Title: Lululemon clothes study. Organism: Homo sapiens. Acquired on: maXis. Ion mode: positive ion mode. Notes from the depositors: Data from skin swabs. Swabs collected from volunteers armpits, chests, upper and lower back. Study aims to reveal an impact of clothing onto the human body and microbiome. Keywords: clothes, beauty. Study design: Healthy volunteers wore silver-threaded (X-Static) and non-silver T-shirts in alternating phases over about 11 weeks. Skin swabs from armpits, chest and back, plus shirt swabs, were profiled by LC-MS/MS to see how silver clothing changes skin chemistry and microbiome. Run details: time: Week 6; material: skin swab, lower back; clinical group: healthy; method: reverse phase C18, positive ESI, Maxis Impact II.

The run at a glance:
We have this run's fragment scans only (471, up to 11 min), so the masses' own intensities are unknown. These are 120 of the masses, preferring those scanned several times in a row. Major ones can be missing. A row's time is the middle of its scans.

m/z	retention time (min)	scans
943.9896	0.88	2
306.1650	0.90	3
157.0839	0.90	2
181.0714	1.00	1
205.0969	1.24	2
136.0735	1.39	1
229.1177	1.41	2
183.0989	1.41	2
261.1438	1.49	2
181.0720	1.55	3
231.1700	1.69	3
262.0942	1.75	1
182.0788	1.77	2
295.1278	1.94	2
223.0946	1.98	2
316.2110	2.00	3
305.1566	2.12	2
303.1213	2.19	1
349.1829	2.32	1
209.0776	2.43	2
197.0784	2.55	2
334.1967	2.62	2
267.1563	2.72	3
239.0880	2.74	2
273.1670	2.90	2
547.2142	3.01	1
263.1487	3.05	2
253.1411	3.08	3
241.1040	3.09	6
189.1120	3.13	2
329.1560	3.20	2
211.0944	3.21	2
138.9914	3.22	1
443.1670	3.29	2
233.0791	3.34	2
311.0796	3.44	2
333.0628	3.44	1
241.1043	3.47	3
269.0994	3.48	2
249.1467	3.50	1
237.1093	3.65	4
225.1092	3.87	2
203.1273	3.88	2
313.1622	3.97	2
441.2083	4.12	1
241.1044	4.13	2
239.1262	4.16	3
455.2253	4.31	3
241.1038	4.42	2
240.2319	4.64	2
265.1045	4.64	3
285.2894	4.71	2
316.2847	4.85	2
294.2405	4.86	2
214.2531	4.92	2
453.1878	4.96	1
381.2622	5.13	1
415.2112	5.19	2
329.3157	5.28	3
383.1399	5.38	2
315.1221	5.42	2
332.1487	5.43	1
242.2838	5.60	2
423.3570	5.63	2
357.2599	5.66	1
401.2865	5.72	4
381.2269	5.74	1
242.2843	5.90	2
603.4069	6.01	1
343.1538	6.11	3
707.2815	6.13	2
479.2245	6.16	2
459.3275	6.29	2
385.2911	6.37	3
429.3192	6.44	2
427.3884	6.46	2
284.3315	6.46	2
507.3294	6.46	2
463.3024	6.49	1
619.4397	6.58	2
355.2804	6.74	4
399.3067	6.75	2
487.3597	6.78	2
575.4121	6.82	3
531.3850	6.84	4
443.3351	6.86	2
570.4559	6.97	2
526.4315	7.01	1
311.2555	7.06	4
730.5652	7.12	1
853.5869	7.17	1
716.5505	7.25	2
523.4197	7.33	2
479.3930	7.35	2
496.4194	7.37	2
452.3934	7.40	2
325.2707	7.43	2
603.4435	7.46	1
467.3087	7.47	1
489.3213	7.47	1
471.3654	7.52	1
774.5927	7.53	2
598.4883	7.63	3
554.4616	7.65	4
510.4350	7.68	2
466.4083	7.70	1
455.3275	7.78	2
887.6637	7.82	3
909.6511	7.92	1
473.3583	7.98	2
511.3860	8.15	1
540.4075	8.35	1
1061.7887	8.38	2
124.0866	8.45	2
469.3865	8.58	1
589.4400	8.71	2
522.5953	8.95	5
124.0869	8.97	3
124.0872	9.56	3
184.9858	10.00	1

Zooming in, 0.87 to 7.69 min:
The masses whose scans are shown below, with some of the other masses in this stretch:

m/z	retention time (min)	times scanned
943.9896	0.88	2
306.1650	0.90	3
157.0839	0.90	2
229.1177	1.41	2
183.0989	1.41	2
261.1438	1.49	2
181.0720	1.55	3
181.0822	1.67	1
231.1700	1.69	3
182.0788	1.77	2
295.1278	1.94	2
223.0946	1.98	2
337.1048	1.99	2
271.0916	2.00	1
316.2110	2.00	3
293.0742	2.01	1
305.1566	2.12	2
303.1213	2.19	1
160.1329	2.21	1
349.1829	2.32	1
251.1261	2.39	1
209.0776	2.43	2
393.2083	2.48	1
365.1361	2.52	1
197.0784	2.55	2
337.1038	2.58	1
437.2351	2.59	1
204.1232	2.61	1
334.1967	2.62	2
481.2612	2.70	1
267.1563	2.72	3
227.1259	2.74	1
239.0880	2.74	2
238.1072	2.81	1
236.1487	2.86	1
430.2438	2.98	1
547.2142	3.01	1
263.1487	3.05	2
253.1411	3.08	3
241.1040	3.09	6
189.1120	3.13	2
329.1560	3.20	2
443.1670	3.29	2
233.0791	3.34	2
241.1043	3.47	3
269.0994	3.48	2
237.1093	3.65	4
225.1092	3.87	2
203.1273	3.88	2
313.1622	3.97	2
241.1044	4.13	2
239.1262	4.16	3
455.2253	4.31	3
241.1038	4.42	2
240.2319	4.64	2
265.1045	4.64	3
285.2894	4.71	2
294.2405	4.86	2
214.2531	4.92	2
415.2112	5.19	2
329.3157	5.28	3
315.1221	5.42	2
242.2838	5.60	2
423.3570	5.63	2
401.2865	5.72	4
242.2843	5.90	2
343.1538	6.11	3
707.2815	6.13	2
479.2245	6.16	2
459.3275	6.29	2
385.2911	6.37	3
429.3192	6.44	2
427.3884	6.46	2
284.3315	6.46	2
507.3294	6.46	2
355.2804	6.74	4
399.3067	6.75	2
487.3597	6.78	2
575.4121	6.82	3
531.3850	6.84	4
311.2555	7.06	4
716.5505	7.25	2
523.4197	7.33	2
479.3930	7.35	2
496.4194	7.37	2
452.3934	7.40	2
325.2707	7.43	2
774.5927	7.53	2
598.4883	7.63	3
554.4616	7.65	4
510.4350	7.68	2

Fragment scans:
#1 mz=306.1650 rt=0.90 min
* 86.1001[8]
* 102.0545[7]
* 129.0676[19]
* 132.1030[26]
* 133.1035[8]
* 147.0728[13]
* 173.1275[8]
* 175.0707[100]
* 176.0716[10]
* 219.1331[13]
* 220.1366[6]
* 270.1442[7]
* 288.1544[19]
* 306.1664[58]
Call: Likely formula C12H23N3O6 ([M+H]+, ion C12H24N3O6+).
Fragment ions: 306.1664 = precursor; 288.1544 = C12H22N3O5+ (H2O lost); 270.1442 = C12H20N3O4+ (2 H2O lost); 219.1331 = C9H19N2O4+ (C3H5NO2 lost); 175.0707 = C6H11N2O4+ (C6H13NO2 lost); 173.1275 = C8H17N2O2+ (C4H7NO4 lost); 132.1030 = C6H14NO2+ (C6H10N2O4 lost); 129.0676 = C5H9N2O2+ (C7H15NO4 lost); 102.0545 = C4H8NO2+

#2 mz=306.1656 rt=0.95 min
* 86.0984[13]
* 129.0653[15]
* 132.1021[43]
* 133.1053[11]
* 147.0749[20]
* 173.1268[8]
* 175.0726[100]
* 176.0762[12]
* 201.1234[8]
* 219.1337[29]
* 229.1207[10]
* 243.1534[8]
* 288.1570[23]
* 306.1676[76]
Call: Likely formula C12H23N3O6 ([M+H]+, ion C12H24N3O6+). Likely class: Polypeptides.
Fragment ions: 306.1676 = precursor; 288.1570 = C12H22N3O5+ (H2O lost); 229.1207 = C10H17N2O4+ (C2H7NO2 lost); 219.1337 = C9H19N2O4+ (C3H5NO2 lost); 201.1234 = C9H17N2O3+ (C3H7NO3 lost); 175.0726 = C6H11N2O4+ (C6H13NO2 lost); 173.1268 = C8H17N2O2+ (C4H7NO4 lost); 147.0749 = C5H11N2O3+ (C7H13NO3 lost); 132.1021 = C6H14NO2+ (C6H10N2O4 lost); 129.0653 = C5H9N2O2+ (C7H15NO4 lost); 86.0984 = C5H12N+

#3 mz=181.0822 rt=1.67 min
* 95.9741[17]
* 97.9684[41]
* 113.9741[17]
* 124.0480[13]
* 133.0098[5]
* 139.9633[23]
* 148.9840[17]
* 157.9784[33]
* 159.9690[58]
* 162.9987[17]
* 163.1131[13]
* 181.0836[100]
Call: Reads as inorganic or metal-containing ion. This scan alone may not settle the call.

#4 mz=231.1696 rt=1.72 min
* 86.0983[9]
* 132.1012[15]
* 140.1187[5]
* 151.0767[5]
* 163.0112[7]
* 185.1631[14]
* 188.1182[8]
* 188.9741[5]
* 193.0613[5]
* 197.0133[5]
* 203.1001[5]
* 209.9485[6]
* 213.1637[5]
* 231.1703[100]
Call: Tentative composition C11H23N2O3+. This scan alone may not settle the call.

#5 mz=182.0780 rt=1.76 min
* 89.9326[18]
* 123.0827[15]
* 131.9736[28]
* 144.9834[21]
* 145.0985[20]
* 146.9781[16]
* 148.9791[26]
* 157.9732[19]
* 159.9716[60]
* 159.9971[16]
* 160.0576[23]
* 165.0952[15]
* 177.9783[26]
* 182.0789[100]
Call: Tentative composition C7H13NNaO3+. This ion alone may not settle the call. Much of the strong signal is not assigned to this ion.

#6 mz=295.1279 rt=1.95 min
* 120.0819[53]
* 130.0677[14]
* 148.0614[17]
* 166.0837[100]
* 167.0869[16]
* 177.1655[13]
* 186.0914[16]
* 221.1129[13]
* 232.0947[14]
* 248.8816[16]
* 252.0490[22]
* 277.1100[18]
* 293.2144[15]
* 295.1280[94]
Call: Likely Glutamylphenylalanine, NC(CCC(=O)NC(Cc1ccccc1)C(=O)O)C(=O)O (C14H18N2O5, [M+H]+).
Structure candidates for C14H18N2O5 [M+H]+, most likely first: 0.87 Glutamylphenylalanine, NC(CCC(=O)NC(Cc1ccccc1)C(=O)O)C(=O)O; 0.03 4-amino-4-[(1-carboxy-2-phenylethyl)carbamoyl]butanoic acid, NC(CCC(=O)O)C(=O)NC(Cc1ccccc1)C(=O)O; 0.10 something else
Fragment ions: 295.1280 = precursor; 232.0947 = C13H14NO3+ (CH5NO2 lost); 186.0914 = C12H12NO+ (C2H7NO4 lost); 148.0614 = C5H10NO4+ (C9H9NO lost); 120.0819 = C8H10N+ phenylalanine immonium

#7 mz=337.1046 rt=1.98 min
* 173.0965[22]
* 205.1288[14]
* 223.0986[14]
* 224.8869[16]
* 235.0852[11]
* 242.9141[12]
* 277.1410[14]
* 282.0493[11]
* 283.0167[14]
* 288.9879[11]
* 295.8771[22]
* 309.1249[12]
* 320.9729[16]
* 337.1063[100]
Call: Tentative composition C18H18NaO5+. This ion alone may not settle the call.

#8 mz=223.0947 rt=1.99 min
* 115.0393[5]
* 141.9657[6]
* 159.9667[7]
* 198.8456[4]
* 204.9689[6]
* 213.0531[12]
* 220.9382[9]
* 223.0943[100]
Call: Tentative composition C10H16NaO4+. This scan alone may not settle the call.

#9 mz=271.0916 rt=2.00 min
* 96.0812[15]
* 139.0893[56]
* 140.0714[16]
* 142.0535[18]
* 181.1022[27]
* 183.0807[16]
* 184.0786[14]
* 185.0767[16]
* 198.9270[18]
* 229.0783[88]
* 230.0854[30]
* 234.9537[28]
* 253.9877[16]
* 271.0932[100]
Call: Tentative composition C11H15N2O6+. This scan alone may not settle the call. Much of the strong signal is not assigned to this ion.

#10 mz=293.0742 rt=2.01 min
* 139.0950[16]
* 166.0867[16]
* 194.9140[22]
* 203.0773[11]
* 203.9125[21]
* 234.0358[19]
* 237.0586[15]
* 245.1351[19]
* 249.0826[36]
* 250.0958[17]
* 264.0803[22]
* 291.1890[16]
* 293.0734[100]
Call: Tentative composition C11H14N2NaO6+. This ion alone may not settle the call.

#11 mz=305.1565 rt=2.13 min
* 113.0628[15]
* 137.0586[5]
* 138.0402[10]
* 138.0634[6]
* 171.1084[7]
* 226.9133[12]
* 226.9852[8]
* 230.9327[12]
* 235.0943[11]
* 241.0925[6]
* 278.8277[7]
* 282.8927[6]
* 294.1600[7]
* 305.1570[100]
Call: Tentative composition C12H26NaO7+. This ion alone may not settle the call.

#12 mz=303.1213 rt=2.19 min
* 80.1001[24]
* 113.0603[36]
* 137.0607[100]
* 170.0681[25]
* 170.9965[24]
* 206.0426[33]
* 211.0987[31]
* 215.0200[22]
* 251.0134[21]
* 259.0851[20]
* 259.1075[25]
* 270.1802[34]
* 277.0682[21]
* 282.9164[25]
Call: Tentative composition C17H19O5+. This scan alone may not settle the call. Much of the strong signal is not assigned to this ion.

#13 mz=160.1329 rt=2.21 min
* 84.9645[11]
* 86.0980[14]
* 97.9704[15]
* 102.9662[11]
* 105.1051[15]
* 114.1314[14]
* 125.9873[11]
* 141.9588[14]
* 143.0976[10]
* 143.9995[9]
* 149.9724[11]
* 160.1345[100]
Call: Tentative composition C8H18NO2+.

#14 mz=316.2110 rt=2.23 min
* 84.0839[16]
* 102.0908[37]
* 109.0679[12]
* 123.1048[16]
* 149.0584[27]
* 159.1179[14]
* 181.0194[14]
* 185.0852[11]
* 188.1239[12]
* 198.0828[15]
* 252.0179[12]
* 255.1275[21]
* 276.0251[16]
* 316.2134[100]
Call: Tentative composition C16H30NO5+. This scan alone may not settle the call.

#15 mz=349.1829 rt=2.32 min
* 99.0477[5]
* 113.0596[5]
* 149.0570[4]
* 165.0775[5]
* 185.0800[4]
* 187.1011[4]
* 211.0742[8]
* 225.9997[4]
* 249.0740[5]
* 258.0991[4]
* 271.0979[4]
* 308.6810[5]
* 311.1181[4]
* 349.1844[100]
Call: Tentative composition C14H30NaO8+. This ion alone may not settle the call.

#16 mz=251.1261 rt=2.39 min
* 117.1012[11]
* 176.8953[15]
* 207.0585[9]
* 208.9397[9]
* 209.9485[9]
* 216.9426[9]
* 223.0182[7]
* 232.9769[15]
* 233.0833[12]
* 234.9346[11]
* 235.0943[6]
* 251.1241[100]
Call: Tentative composition C12H20NaO4+. This scan alone may not settle the call.

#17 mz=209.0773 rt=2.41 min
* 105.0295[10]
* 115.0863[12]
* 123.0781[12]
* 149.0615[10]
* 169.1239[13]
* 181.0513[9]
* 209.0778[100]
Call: The ion is C9H14NaO4+. This ion alone may not settle the call.

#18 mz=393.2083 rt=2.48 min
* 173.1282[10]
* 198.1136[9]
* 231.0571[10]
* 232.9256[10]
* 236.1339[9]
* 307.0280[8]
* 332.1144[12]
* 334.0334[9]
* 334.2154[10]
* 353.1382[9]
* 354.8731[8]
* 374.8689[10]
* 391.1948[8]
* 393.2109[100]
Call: Tentative composition C16H34NaO9+. This ion alone may not settle the call.

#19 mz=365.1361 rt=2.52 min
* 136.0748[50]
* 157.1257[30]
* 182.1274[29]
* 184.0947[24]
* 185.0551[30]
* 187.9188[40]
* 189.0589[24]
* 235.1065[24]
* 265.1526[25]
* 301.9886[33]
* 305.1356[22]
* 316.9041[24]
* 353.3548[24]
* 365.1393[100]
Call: Tentative composition C20H22NaO5+. This ion alone may not settle the call. Much of the strong signal is not assigned to this ion.

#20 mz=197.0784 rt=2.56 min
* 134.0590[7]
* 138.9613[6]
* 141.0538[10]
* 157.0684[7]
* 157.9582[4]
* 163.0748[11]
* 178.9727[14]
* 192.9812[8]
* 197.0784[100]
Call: Tentative composition C8H14NaO4+. This scan alone may not settle the call.

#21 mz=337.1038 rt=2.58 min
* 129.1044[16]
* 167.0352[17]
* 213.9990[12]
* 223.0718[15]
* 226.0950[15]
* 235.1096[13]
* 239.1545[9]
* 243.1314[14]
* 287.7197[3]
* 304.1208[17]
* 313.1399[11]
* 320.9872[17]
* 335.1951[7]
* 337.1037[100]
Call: Tentative composition C18H18NaO5+. This ion alone may not settle the call.

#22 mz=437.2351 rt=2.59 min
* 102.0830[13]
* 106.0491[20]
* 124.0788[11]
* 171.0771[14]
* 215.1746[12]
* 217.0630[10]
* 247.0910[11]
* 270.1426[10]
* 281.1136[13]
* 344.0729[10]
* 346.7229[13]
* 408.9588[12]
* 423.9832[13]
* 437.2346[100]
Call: The ion is C18H38NaO10+. This ion alone may not settle the call.

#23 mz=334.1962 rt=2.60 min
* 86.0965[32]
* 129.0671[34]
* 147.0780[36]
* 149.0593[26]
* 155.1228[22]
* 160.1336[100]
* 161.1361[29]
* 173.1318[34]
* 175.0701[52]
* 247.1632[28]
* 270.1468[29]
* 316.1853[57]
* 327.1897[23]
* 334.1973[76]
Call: Likely formula C14H27N3O6 ([M+H]+, ion C14H28N3O6+). This scan alone may not settle the call.
Structure candidates for C14H27N3O6 [M+H]+, most likely first: 0.11 CCOC(=O)C(CC(C)C)NC(=O)C(CO)NC(=O)C(N)CO (in silico); 0.89 something else
Fragment ions: 334.1973 = precursor; 316.1853 = C14H26N3O5+ (H2O lost); 270.1468 = C12H20N3O4+; 247.1632 = C11H23N2O4+ (C3H5NO2 lost); 175.0701 = C6H11N2O4+ (C8H17NO2 lost); 173.1318 = C13H17+; 160.1336 = C8H18NO2+ (C6H10N2O4 lost); 149.0593 = C9H9O2+; 147.0780 = C5H11N2O3+ (C9H17NO3 lost); 129.0671 = C5H9N2O2+; 86.0965 = C5H12N+

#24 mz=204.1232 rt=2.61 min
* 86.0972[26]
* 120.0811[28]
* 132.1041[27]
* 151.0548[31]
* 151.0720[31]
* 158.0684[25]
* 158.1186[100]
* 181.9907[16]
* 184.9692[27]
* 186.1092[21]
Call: The ion is C9H18NO4+.

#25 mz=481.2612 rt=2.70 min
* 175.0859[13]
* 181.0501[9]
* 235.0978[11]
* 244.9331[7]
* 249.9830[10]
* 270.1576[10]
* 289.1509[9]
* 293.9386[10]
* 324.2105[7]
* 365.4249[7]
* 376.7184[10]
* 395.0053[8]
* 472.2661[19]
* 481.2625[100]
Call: Tentative composition C20H42NaO11+. This ion alone may not settle the call.

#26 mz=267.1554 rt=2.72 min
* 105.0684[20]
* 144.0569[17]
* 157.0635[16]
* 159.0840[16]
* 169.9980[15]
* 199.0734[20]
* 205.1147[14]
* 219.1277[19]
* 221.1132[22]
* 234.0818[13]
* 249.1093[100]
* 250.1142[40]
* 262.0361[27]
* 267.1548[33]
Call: Tentative composition C15H23O4+. This scan alone may not settle the call. Much of the strong signal is not assigned to this ion.

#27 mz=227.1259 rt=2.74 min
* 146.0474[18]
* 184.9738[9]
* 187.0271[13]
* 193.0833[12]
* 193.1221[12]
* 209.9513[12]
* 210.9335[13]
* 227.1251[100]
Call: Tentative composition C10H20NaO4+. This ion alone may not settle the call.

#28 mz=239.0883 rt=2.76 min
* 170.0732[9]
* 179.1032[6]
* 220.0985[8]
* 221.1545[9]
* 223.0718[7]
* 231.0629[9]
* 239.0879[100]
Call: Tentative composition C10H16NaO5+. This ion alone may not settle the call.

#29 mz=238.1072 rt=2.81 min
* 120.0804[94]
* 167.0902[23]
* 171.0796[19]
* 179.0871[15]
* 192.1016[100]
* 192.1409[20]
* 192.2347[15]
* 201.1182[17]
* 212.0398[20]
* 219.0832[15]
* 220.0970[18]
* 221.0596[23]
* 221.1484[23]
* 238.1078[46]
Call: Likely formula C12H15NO4 ([M+H]+, ion C12H16NO4+).

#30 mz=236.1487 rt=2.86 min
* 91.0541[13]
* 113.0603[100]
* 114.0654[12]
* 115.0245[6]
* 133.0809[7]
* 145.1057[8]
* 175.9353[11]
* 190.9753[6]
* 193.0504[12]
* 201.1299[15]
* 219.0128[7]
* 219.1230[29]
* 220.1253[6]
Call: The ion is C10H22NO5+. This scan alone may not settle the call.
Fragment ions: 219.1230 = C10H19O5+ (NH3 lost); 113.0603 = C6H9O2+; 91.0541 = C7H7+

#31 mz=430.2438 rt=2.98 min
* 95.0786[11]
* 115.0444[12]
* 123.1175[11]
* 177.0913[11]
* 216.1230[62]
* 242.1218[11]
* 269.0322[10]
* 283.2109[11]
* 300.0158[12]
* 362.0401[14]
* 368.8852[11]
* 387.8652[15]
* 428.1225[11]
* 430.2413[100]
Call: Tentative composition C21H36NO8+. This scan alone may not settle the call.

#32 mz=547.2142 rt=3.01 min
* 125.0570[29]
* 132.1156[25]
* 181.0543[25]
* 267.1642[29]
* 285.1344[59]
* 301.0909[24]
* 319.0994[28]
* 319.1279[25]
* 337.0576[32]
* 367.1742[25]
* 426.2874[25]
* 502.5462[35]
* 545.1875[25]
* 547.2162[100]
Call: Tentative composition C26H36NaO11+. This ion alone may not settle the call.

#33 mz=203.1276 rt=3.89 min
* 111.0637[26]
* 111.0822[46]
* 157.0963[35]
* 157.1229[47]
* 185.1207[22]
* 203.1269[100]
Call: The ion is C10H19O4+.
Structure candidates for C10H18O4 [M+H]+, most likely first: 0.09 2,3-dihydroxypropyl hept-4-enoate, CCC=CCCC(=O)OCC(O)CO; 0.05 3-(2-methoxy-2-oxoethyl)-5-methylhexanoic acid, COC(=O)CC(CC(=O)O)CC(C)C; 0.86 something else
Fragment ions: 203.1269 = precursor; 157.1229 = C9H17O2+ (CH2O2 lost); 111.0822 = C7H11O+ (C3H8O3 lost)

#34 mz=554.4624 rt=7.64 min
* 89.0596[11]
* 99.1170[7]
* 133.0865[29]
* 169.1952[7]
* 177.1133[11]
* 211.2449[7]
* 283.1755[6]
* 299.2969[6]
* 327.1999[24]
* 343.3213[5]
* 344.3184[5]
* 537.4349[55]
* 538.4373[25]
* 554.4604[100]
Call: The ion is C29H64NO8+. Likely class: Organooxygen compounds.
Fragment ions: 554.4604 = precursor; 537.4349 = C29H61O8+ (NH3 lost); 327.1999 = C14H31O8+; 299.2969 = C19H39O2+; 283.1755 = C12H27O7+; 169.1952 = C12H25+; 99.1170 = C7H15+

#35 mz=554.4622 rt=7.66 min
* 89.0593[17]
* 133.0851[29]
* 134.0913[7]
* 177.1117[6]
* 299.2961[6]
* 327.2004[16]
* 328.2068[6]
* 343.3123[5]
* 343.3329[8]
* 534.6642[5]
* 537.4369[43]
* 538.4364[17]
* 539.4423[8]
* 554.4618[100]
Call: The ion is C29H64NO8+. This ion alone may not settle the call.
Fragment ions: 554.4618 = precursor; 538.4364 = C28H60NO8+ (CH4 lost); 537.4369 = C29H61O8+ (NH3 lost); 327.2004 = C14H31O8+; 299.2961 = C19H39O2+

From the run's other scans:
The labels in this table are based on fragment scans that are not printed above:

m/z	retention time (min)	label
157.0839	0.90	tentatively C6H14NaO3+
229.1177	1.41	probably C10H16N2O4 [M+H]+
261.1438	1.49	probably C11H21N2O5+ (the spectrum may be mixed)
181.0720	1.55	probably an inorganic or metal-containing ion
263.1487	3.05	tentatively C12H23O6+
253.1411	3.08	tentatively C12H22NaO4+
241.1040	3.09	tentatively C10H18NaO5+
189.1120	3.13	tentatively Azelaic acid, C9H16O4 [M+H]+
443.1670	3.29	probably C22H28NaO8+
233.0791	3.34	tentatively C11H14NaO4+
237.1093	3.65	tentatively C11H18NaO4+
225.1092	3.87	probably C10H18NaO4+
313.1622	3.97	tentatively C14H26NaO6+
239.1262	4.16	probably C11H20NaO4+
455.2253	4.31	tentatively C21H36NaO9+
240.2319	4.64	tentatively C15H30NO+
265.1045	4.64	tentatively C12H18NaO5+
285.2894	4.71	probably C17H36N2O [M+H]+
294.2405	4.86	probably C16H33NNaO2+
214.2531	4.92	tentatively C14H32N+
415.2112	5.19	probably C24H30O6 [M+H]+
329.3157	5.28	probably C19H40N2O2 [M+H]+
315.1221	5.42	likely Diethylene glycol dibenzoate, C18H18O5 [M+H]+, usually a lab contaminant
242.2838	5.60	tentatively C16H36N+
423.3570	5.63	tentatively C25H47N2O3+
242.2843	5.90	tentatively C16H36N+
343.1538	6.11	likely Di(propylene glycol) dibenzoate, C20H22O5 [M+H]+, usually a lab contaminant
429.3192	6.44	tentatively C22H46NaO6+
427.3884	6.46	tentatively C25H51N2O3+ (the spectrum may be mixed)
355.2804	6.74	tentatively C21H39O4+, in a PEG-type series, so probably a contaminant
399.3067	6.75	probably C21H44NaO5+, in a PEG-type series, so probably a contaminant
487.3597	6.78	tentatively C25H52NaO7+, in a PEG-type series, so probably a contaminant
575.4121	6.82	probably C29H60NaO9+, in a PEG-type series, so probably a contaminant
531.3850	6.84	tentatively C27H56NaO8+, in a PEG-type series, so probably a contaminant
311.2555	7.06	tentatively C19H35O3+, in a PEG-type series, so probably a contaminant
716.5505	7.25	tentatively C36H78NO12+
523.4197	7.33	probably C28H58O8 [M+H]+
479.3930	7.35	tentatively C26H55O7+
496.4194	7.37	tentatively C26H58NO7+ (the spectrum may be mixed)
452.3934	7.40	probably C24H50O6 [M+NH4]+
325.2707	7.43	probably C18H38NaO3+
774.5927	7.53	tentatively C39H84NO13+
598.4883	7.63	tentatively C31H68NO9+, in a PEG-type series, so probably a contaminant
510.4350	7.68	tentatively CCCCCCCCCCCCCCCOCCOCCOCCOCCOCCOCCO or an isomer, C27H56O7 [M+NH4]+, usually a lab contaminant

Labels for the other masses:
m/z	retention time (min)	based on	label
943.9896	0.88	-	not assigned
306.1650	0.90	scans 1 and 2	probably C12H23N3O6 [M+H]+
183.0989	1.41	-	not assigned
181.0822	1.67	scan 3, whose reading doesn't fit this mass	not assigned
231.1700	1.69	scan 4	tentatively C11H23N2O3+
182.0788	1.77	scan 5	tentatively C7H13NNaO3+ (the spectrum may be mixed)
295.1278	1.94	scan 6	likely Glutamylphenylalanine, C14H18N2O5 [M+H]+
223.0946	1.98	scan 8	tentatively C10H16NaO4+
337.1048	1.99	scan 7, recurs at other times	tentatively C18H18NaO5+ (perhaps background, or a peak's tail)
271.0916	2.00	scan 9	tentatively C11H15N2O6+ (the spectrum may be mixed)
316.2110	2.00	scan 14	tentatively C16H30NO5+
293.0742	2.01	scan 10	tentatively C11H14N2NaO6+
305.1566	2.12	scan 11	tentatively C12H26NaO7+, in a PEG-type series, so probably a contaminant
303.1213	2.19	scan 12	tentatively C17H19O5+ (the spectrum may be mixed)
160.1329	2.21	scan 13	tentatively C8H18NO2+
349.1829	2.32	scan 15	tentatively C14H30NaO8+, in a PEG-type series, so probably a contaminant
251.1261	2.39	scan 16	tentatively C12H20NaO4+
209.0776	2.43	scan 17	probably C9H14NaO4+
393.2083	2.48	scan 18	tentatively C16H34NaO9+, in a PEG-type series, so probably a contaminant
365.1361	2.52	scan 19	tentatively C20H22NaO5+ (the spectrum may be mixed)
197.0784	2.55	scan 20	tentatively C8H14NaO4+
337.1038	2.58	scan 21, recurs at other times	tentatively C18H18NaO5+ (perhaps background, or a peak's tail)
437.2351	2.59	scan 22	probably C18H38NaO10+, in a PEG-type series, so probably a contaminant
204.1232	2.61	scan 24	probably C9H18NO4+
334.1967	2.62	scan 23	probably C14H27N3O6 [M+H]+
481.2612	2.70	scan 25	tentatively C20H42NaO11+, in a PEG-type series, so probably a contaminant
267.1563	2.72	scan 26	tentatively C15H23O4+ (the spectrum may be mixed)
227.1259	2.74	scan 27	tentatively C10H20NaO4+
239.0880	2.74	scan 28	tentatively C10H16NaO5+
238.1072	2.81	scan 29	probably C12H15NO4 [M+H]+
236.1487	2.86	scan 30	probably C10H22NO5+
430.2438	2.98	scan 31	tentatively C21H36NO8+
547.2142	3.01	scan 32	tentatively C26H36NaO11+
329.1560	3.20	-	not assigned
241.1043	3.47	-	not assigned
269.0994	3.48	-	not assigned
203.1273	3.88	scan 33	C10H19O4+
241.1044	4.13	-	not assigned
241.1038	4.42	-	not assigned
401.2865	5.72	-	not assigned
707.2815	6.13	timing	probably [2M+Na]+ of the molecule that gives 343.1538 (likely Di(propylene glycol) dibenzoate), usually a lab contaminant
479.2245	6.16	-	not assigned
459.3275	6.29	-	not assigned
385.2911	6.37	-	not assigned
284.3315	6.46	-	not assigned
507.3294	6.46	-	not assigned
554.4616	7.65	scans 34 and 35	C29H64NO8+, in a PEG-type series, so probably a contaminant

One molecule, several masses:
- At 6.11 min, 2 masses probably come from one molecule, likely Di(propylene glycol) dibenzoate (C20H22O5), usually a lab contaminant: 343.1538 [M+H]+ and 707.2815 [2M+Na]+.